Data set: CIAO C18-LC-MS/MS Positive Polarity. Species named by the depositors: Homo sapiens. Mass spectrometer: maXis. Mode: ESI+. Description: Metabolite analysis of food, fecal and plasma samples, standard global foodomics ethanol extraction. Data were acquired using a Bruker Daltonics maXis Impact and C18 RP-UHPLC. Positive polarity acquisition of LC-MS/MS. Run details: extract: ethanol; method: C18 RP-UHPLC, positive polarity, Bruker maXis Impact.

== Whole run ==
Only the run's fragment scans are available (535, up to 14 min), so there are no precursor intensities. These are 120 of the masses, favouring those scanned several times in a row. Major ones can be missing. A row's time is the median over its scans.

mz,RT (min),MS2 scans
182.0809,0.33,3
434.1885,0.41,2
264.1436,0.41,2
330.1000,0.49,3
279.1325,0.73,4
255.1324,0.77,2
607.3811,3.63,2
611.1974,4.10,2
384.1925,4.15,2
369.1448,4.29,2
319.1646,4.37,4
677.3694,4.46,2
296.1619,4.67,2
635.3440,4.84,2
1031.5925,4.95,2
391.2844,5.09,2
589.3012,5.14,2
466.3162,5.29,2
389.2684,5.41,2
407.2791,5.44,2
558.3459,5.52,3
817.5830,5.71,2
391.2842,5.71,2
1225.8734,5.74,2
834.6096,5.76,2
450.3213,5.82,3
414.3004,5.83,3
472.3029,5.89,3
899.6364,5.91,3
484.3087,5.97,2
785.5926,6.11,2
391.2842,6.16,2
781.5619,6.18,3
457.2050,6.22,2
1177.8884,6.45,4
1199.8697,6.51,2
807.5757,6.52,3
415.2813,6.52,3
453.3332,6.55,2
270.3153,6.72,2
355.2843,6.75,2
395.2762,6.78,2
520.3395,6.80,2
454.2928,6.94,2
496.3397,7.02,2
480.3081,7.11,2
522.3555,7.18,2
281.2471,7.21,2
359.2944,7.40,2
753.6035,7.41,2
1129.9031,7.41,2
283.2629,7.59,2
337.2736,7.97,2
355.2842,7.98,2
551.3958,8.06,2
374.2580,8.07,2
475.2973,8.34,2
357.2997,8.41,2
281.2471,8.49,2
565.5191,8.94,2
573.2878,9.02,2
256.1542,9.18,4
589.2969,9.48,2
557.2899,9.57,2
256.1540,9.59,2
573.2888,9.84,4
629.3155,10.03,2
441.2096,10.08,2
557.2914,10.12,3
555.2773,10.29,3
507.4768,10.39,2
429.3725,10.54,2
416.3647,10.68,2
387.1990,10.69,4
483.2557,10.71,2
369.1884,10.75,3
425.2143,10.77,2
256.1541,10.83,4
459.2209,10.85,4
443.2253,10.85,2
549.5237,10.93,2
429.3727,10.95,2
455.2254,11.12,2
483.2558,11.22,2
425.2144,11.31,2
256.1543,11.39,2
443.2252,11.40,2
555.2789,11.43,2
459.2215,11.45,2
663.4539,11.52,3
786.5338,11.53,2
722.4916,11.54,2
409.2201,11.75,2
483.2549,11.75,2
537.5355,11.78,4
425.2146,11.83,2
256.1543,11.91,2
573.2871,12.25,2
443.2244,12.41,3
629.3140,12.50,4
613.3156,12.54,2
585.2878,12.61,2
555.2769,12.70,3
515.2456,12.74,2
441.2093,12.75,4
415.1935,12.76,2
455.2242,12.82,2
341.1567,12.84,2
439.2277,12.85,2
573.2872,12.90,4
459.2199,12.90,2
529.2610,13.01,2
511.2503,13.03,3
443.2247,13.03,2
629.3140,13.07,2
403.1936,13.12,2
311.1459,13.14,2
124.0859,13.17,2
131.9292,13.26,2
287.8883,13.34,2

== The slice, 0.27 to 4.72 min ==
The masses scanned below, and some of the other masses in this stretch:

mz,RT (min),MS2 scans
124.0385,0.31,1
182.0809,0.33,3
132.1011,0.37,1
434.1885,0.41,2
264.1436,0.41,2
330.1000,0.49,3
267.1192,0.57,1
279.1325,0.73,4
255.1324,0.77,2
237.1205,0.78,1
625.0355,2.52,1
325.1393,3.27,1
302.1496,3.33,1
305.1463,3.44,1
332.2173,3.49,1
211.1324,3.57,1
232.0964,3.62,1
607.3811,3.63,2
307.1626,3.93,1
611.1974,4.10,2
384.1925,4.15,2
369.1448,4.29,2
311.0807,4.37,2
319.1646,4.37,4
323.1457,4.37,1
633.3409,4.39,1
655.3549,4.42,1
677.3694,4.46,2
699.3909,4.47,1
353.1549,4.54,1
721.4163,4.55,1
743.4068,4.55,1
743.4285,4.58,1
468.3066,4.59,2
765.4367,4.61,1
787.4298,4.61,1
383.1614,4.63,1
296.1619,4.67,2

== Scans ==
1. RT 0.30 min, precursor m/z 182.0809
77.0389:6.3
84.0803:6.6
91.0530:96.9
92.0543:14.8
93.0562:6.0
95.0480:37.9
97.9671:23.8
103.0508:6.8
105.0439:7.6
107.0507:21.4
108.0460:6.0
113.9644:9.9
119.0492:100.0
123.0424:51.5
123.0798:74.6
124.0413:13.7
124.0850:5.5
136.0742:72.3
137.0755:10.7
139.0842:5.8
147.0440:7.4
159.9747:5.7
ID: [M+H]+ of C9H11NO3, probably Tyrosine, NC(Cc1ccc(O)cc1)C(=O)O. Confidence 0.85. Likely class: Carboxylic acids and derivatives. A better scan would help confirm this.
Structure candidates for C9H11NO3 [M+H]+, most likely first: Tyrosine, NC(Cc1ccc(O)cc1)C(=O)O, p=0.85; not listed, p=0.15
Assigned peaks: 147.0440 C9H7O2+; 136.0742 C8H10NO+ tyrosine immonium; 119.0492 C8H7O+; 95.0480 C6H7O+; 91.0530 C7H7+ benzyl/tropylium; 84.0803 C5H10N+; 77.0389 C6H5+ phenyl

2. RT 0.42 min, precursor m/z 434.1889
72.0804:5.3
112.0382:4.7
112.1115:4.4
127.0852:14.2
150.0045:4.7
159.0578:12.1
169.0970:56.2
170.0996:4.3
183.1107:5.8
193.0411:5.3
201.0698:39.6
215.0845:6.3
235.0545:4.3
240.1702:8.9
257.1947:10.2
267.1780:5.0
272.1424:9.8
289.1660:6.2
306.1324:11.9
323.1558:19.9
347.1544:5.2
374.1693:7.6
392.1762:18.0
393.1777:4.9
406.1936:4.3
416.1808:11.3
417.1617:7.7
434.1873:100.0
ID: Ion C17H32N5O4S2+, likely [M+H]+ of C17H31N5O4S2; structure open. A better scan would help confirm this. Confidence 0.81.
Assigned peaks: 434.1873 C17H32N5O4S2+ precursor; 417.1617 C17H29N4O4S2+; 406.1936 C16H32N5O3S2+; 392.1762 C15H30N5O3S2+; 347.1544 C14H27N4O2S2+; 323.1558 C12H27N4O2S2+; 272.1424 C12H22N3O2S+; 240.1702 C12H22N3O2+; 183.1107 C7H13N5O+•; 169.0970 C8H13N2O2+; 159.0578 C6H11N2OS+; 127.0852 C6H11N2O+; 112.1115 C7H14N+; 112.0382 C5H6NO2+; 72.0804 C4H10N+

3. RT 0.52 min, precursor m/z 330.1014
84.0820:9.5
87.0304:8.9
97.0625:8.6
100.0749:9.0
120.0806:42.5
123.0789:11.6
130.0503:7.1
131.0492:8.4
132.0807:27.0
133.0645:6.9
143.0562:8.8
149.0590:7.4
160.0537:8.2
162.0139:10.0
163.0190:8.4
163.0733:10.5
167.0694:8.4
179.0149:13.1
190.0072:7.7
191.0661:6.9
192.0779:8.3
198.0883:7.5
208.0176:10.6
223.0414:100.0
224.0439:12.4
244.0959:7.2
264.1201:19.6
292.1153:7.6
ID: Low-mass fragments fit 132.0807 C9H10N+, 120.0806 C8H10N+, 100.0749 C5H10NO+. Often a marker: 120.0806 (phenylalanine immonium); isomers are possible.

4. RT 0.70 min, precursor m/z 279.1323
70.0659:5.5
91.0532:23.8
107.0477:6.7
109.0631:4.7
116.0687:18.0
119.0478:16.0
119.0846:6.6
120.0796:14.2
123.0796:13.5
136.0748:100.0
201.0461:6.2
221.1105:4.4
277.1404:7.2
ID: Low-mass fragments fit 136.0748 C8H10NO+, 119.0846 C9H11+. Often a marker: 136.0748 (tyrosine immonium); isomers are possible.

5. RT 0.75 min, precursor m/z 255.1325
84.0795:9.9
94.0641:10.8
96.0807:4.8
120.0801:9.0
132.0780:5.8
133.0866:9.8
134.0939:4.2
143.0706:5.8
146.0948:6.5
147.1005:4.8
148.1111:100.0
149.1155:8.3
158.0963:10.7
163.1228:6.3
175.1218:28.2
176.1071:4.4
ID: Ion C12H19N2O4+, likely [M+H]+ of C12H18N2O4; structure open. Confidence 0.89.
Assigned peaks: 176.1071 C11H14NO+; 175.1218 C11H15N2+; 163.1228 C10H15N2+; 158.0963 C11H12N+; 148.1111 C10H14N+; 147.1005 C7H15O3+; 146.0948 C10H12N+; 120.0801 C8H10N+; 96.0807 C6H10N+; 94.0641 C6H8N+; 84.0795 C5H10N+

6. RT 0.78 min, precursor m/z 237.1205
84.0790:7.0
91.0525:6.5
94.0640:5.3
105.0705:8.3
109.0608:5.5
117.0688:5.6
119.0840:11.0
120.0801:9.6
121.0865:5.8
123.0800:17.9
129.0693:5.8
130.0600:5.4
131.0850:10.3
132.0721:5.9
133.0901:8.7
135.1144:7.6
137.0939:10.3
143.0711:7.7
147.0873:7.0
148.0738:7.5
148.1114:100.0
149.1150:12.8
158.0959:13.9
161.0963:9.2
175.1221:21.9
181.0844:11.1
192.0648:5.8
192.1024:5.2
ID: Low-mass fragments fit 117.0688 C9H9+.

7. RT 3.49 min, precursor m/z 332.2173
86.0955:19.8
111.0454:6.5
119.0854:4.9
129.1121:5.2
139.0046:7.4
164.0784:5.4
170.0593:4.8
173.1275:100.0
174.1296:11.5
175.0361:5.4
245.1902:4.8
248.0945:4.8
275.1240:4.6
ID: Ion C15H30N3O5+, likely [M+H]+ of C15H29N3O5; structure open. Confidence 0.81.
Assigned peaks: 173.1275 C8H17N2O2+; 170.0593 C11H8NO+; 119.0854 C9H11+; 86.0955 C5H12N+

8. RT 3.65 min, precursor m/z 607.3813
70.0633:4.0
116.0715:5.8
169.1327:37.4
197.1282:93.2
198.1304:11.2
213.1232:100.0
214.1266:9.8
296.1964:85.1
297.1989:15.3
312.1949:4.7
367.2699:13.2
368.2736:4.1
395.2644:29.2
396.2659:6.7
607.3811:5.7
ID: [M+H]+ of C30H50N6O7; a weak lead is CC(C)C(NC(=O)C1CCCN1)C(=O)NC(C(=O)NC(C(=O)N1CCCC1C(=O)N1CCCC1C(=O)O)C(C)C)C(C)C or something close to it. Confidence 0.64. Likely class: Polypeptides.
Assigned peaks: 607.3811 C30H51N6O7+ precursor; 395.2644 C20H35N4O4+; 312.1949 C20H26NO2+; 296.1964 C15H26N3O3+; 213.1232 C10H17N2O3+; 197.1282 C10H17N2O2+; 169.1327 C9H17N2O+

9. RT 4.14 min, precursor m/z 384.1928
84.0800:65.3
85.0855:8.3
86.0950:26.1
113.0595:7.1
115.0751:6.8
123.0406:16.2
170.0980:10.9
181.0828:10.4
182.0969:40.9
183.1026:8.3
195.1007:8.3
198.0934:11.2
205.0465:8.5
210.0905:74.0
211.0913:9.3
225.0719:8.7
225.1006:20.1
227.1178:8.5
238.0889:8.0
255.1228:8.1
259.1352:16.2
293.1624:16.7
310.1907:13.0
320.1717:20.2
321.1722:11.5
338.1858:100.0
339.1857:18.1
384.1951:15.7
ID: Losses from the precursor: CH2O2 to 338.1858, C2H2O3 to 310.1907. Low-mass fragments fit 115.0751 C6H11O2+, 113.0595 C6H9O2+, 84.0800 C5H10N+. Often a marker: 84.0800 (lysine or pipecolate immonium); isomers are possible.

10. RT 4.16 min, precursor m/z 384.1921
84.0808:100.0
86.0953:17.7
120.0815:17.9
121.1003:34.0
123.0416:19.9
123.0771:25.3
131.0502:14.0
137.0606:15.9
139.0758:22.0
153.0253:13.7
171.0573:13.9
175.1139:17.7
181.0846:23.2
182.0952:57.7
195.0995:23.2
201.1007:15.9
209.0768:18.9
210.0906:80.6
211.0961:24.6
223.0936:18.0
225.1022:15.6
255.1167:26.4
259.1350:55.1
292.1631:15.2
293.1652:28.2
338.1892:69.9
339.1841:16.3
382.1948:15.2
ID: Ion formula probably C21H26N3O4+. Confidence 0.54.
Assigned peaks: 259.1350 C19H17N+•; 225.1022 C14H13N2O+; 223.0936 C10H13N3O3+•; 210.0906 C14H12NO+; 201.1007 C12H13N2O+; 182.0952 C13H12N+; 86.0953 C5H12N+; 84.0808 C5H10N+

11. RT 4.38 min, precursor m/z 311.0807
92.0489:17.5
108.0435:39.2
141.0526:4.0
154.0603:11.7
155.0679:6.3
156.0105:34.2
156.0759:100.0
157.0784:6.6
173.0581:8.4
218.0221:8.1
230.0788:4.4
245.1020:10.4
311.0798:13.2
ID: [M+H]+ of C12H14N4O4S, probably Sulfadimethoxine, COc1cc(NS(=O)(=O)c2ccc(N)cc2)nc(OC)n1. Confidence 0.79. Likely class: Benzene and substituted derivatives.
Structure candidates for C12H14N4O4S [M+H]+, most likely first: Sulfadimethoxine, COc1cc(NS(=O)(=O)c2ccc(N)cc2)nc(OC)n1, p=0.79; sulphamoprine, COc1cc(OC)nc(NS(=O)(=O)c2ccc(N)cc2)n1, p=0.09; Sulfadoxine, COc1ncnc(NS(=O)(=O)c2ccc(N)cc2)c1OC, p=0.05; not listed, p=0.07
Assigned peaks: 311.0798 C12H15N4O4S+ precursor; 245.1020 C12H13N4O2+; 218.0221 C6H8N3O4S+; 156.0759 C6H10N3O2+; 156.0105 C6H6NO2S+; 154.0603 C6H8N3O2+; 108.0435 C6H6NO+; 92.0489 C6H6N+

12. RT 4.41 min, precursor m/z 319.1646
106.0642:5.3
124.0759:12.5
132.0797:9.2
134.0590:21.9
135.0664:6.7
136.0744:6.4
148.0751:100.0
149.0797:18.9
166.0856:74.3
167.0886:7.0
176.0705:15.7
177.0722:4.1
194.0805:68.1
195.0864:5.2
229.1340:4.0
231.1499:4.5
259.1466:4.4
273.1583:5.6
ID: Ion C17H23N2O4+, likely [M+H]+ of C17H22N2O4; structure open. Confidence 0.87.
Assigned peaks: 273.1583 C16H21N2O2+; 194.0805 C10H12NO3+; 176.0705 C10H10NO2+; 166.0856 C9H12NO2+; 148.0751 C9H10NO+; 136.0744 C8H10NO+; 134.0590 C8H8NO+; 132.0797 C9H10N+; 124.0759 C7H10NO+; 106.0642 C7H8N+

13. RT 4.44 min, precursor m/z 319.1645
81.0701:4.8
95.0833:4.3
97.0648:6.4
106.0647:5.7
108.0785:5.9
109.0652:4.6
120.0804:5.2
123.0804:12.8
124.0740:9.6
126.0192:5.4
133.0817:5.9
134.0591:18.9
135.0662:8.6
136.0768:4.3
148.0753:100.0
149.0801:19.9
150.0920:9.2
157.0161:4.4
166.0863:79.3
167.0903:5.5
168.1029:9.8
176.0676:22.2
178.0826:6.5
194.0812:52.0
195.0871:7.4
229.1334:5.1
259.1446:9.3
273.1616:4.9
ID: Ion C17H23N2O4+, likely [M+H]+ of C17H22N2O4; structure open. Confidence 0.85.
Assigned peaks: 229.1334 C14H17N2O+; 194.0812 C10H12NO3+; 166.0863 C9H12NO2+; 148.0753 C9H10NO+; 134.0591 C8H8NO+; 120.0804 C8H10N+; 109.0652 C7H9O+; 106.0647 C7H8N+; 97.0648 C6H9O+; 81.0701 C6H9+

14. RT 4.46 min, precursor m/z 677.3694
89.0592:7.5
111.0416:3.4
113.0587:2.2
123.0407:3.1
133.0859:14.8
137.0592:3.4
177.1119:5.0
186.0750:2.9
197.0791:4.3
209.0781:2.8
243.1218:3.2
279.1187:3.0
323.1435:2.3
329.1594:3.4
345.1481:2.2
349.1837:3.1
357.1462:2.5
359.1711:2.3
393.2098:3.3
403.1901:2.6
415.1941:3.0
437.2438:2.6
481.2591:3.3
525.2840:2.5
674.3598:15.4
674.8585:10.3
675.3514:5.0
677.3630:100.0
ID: Low-mass fragments fit 133.0859 C6H13O3+, 113.0587 C6H9O2+, 89.0592 C4H9O2+. Often a marker: 133.0859 (polyethylene glycol unit), 89.0592 (polyethylene glycol unit); isomers are possible.

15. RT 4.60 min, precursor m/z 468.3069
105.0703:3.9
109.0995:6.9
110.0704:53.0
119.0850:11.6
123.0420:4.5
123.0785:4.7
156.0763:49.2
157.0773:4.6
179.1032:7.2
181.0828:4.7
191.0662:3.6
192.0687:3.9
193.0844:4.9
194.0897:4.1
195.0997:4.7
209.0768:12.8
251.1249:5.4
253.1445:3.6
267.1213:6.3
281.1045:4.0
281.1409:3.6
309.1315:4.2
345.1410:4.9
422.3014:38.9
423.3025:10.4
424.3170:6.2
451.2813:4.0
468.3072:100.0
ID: Ion C24H42N3O6+, likely [M+H]+ of C24H41N3O6; structure open. Confidence 0.76. Likely class: Carboxylic acids and derivatives.
Structure candidates for C24H41N3O6 [M+H]+, most likely first: CCCCCCCCC1OOC(CCCCCCCC(=O)NC(Cc2cnc[nH]2)C(=O)O)O1 (in silico), p=0.12; not listed, p=0.88
Assigned peaks: 468.3072 C24H42N3O6+ precursor; 309.1315 C16H21O6+; 267.1213 C14H19O5+; 251.1249 C12H17N3O3+•; 193.0844 C11H13O3+; 191.0662 C6H11N2O5+; 156.0763 C6H10N3O2+; 119.0850 C9H11+; 110.0704 C5H8N3+; 105.0703 C8H9+

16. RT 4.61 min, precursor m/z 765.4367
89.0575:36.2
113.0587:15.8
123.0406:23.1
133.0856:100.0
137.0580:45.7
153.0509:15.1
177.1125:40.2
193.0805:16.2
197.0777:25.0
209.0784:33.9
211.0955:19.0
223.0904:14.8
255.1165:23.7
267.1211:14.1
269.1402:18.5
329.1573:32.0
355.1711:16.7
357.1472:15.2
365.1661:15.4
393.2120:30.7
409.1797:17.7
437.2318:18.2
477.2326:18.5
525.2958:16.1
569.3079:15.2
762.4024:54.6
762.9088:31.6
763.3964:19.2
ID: Low-mass fragments fit 133.0856 C6H13O3+, 113.0587 C6H9O2+. Often a marker: 133.0856 (polyethylene glycol unit); isomers are possible.

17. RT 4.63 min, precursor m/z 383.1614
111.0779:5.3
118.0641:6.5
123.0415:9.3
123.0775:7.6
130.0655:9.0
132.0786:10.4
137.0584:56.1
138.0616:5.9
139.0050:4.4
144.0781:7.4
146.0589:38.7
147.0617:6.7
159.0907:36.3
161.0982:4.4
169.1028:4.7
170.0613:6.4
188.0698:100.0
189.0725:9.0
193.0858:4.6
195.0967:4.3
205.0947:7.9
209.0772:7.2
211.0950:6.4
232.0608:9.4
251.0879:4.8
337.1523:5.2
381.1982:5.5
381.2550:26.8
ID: Low-mass fragments fit 159.0907 C10H11N2+, 118.0641 C8H8N+. Often a marker: 159.0907 (tryptophan immonium); isomers are possible.

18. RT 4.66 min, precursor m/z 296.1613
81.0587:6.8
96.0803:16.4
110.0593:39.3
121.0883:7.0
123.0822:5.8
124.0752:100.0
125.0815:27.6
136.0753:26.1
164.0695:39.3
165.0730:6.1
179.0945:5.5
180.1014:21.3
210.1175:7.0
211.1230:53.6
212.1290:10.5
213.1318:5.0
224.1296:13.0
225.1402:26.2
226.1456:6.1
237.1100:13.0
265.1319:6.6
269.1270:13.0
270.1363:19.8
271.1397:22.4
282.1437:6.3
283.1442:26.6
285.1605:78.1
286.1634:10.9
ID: Low-mass fragments fit 136.0753 C8H10NO+, 124.0752 C7H10NO+, 110.0593 C6H8NO+, 96.0803 C6H10N+. Often a marker: 136.0753 (tyrosine immonium); isomers are possible.

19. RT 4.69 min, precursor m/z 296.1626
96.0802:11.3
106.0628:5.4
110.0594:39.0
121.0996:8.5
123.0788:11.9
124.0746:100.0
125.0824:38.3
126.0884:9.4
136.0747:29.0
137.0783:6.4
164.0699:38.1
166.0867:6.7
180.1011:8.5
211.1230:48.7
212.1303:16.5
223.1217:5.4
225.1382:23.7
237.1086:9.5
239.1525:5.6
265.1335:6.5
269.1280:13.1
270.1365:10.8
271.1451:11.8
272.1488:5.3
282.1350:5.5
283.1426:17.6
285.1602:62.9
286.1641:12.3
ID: Low-mass fragments fit 136.0747 C8H10NO+, 124.0746 C7H10NO+, 110.0594 C6H8NO+, 96.0802 C6H10N+. Often a marker: 136.0747 (tyrosine immonium); isomers are possible.

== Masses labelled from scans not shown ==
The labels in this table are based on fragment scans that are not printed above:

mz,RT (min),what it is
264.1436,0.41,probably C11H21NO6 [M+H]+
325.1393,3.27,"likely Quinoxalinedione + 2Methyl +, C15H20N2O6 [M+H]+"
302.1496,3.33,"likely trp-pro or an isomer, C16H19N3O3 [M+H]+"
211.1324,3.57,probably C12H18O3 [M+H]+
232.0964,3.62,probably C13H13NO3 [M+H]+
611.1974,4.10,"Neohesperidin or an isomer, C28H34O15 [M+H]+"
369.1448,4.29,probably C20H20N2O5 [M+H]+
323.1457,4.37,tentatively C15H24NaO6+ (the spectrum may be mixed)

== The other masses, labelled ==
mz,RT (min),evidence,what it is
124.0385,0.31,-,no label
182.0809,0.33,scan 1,"likely Tyrosine, C9H11NO3 [M+H]+"
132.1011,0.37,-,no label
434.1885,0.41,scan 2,probably C17H31N5O4S2 [M+H]+
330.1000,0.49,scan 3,no label
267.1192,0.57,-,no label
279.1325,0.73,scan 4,no label
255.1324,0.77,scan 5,probably C12H18N2O4 [M+H]+
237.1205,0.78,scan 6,no label
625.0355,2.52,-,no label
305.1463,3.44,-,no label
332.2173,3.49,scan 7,probably C15H29N3O5 [M+H]+
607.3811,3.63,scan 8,"tentatively CC(C)C(NC(=O)C1CCCN1)C(=O)NC(C(=O)NC(C(=O)N1CCCC1C(=O)N1CCCC1C(=O)O)C(C)C)C(C)C or an isomer, C30H50N6O7 [M+H]+"
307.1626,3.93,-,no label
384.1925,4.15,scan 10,tentatively C21H26N3O4+
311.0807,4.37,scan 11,"likely Sulfadimethoxine, C12H14N4O4S [M+H]+, often an added standard"
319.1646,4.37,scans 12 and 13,probably C17H22N2O4 [M+H]+
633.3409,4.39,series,"probably an ethoxylated polymer, in a series 44.026 Da apart in neutral mass"
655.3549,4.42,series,"probably an ethoxylated polymer, in a series 44.026 Da apart in neutral mass"
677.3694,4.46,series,"probably an ethoxylated polymer, in a series 44.026 Da apart in neutral mass"
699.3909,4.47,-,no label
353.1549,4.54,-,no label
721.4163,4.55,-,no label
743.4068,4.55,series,"probably an ethoxylated polymer, in a series 44.026 Da apart in neutral mass"
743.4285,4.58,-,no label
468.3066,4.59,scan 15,probably C24H41N3O6 [M+H]+
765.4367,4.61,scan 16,no label
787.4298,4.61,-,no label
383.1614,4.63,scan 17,no label
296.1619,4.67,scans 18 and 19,no label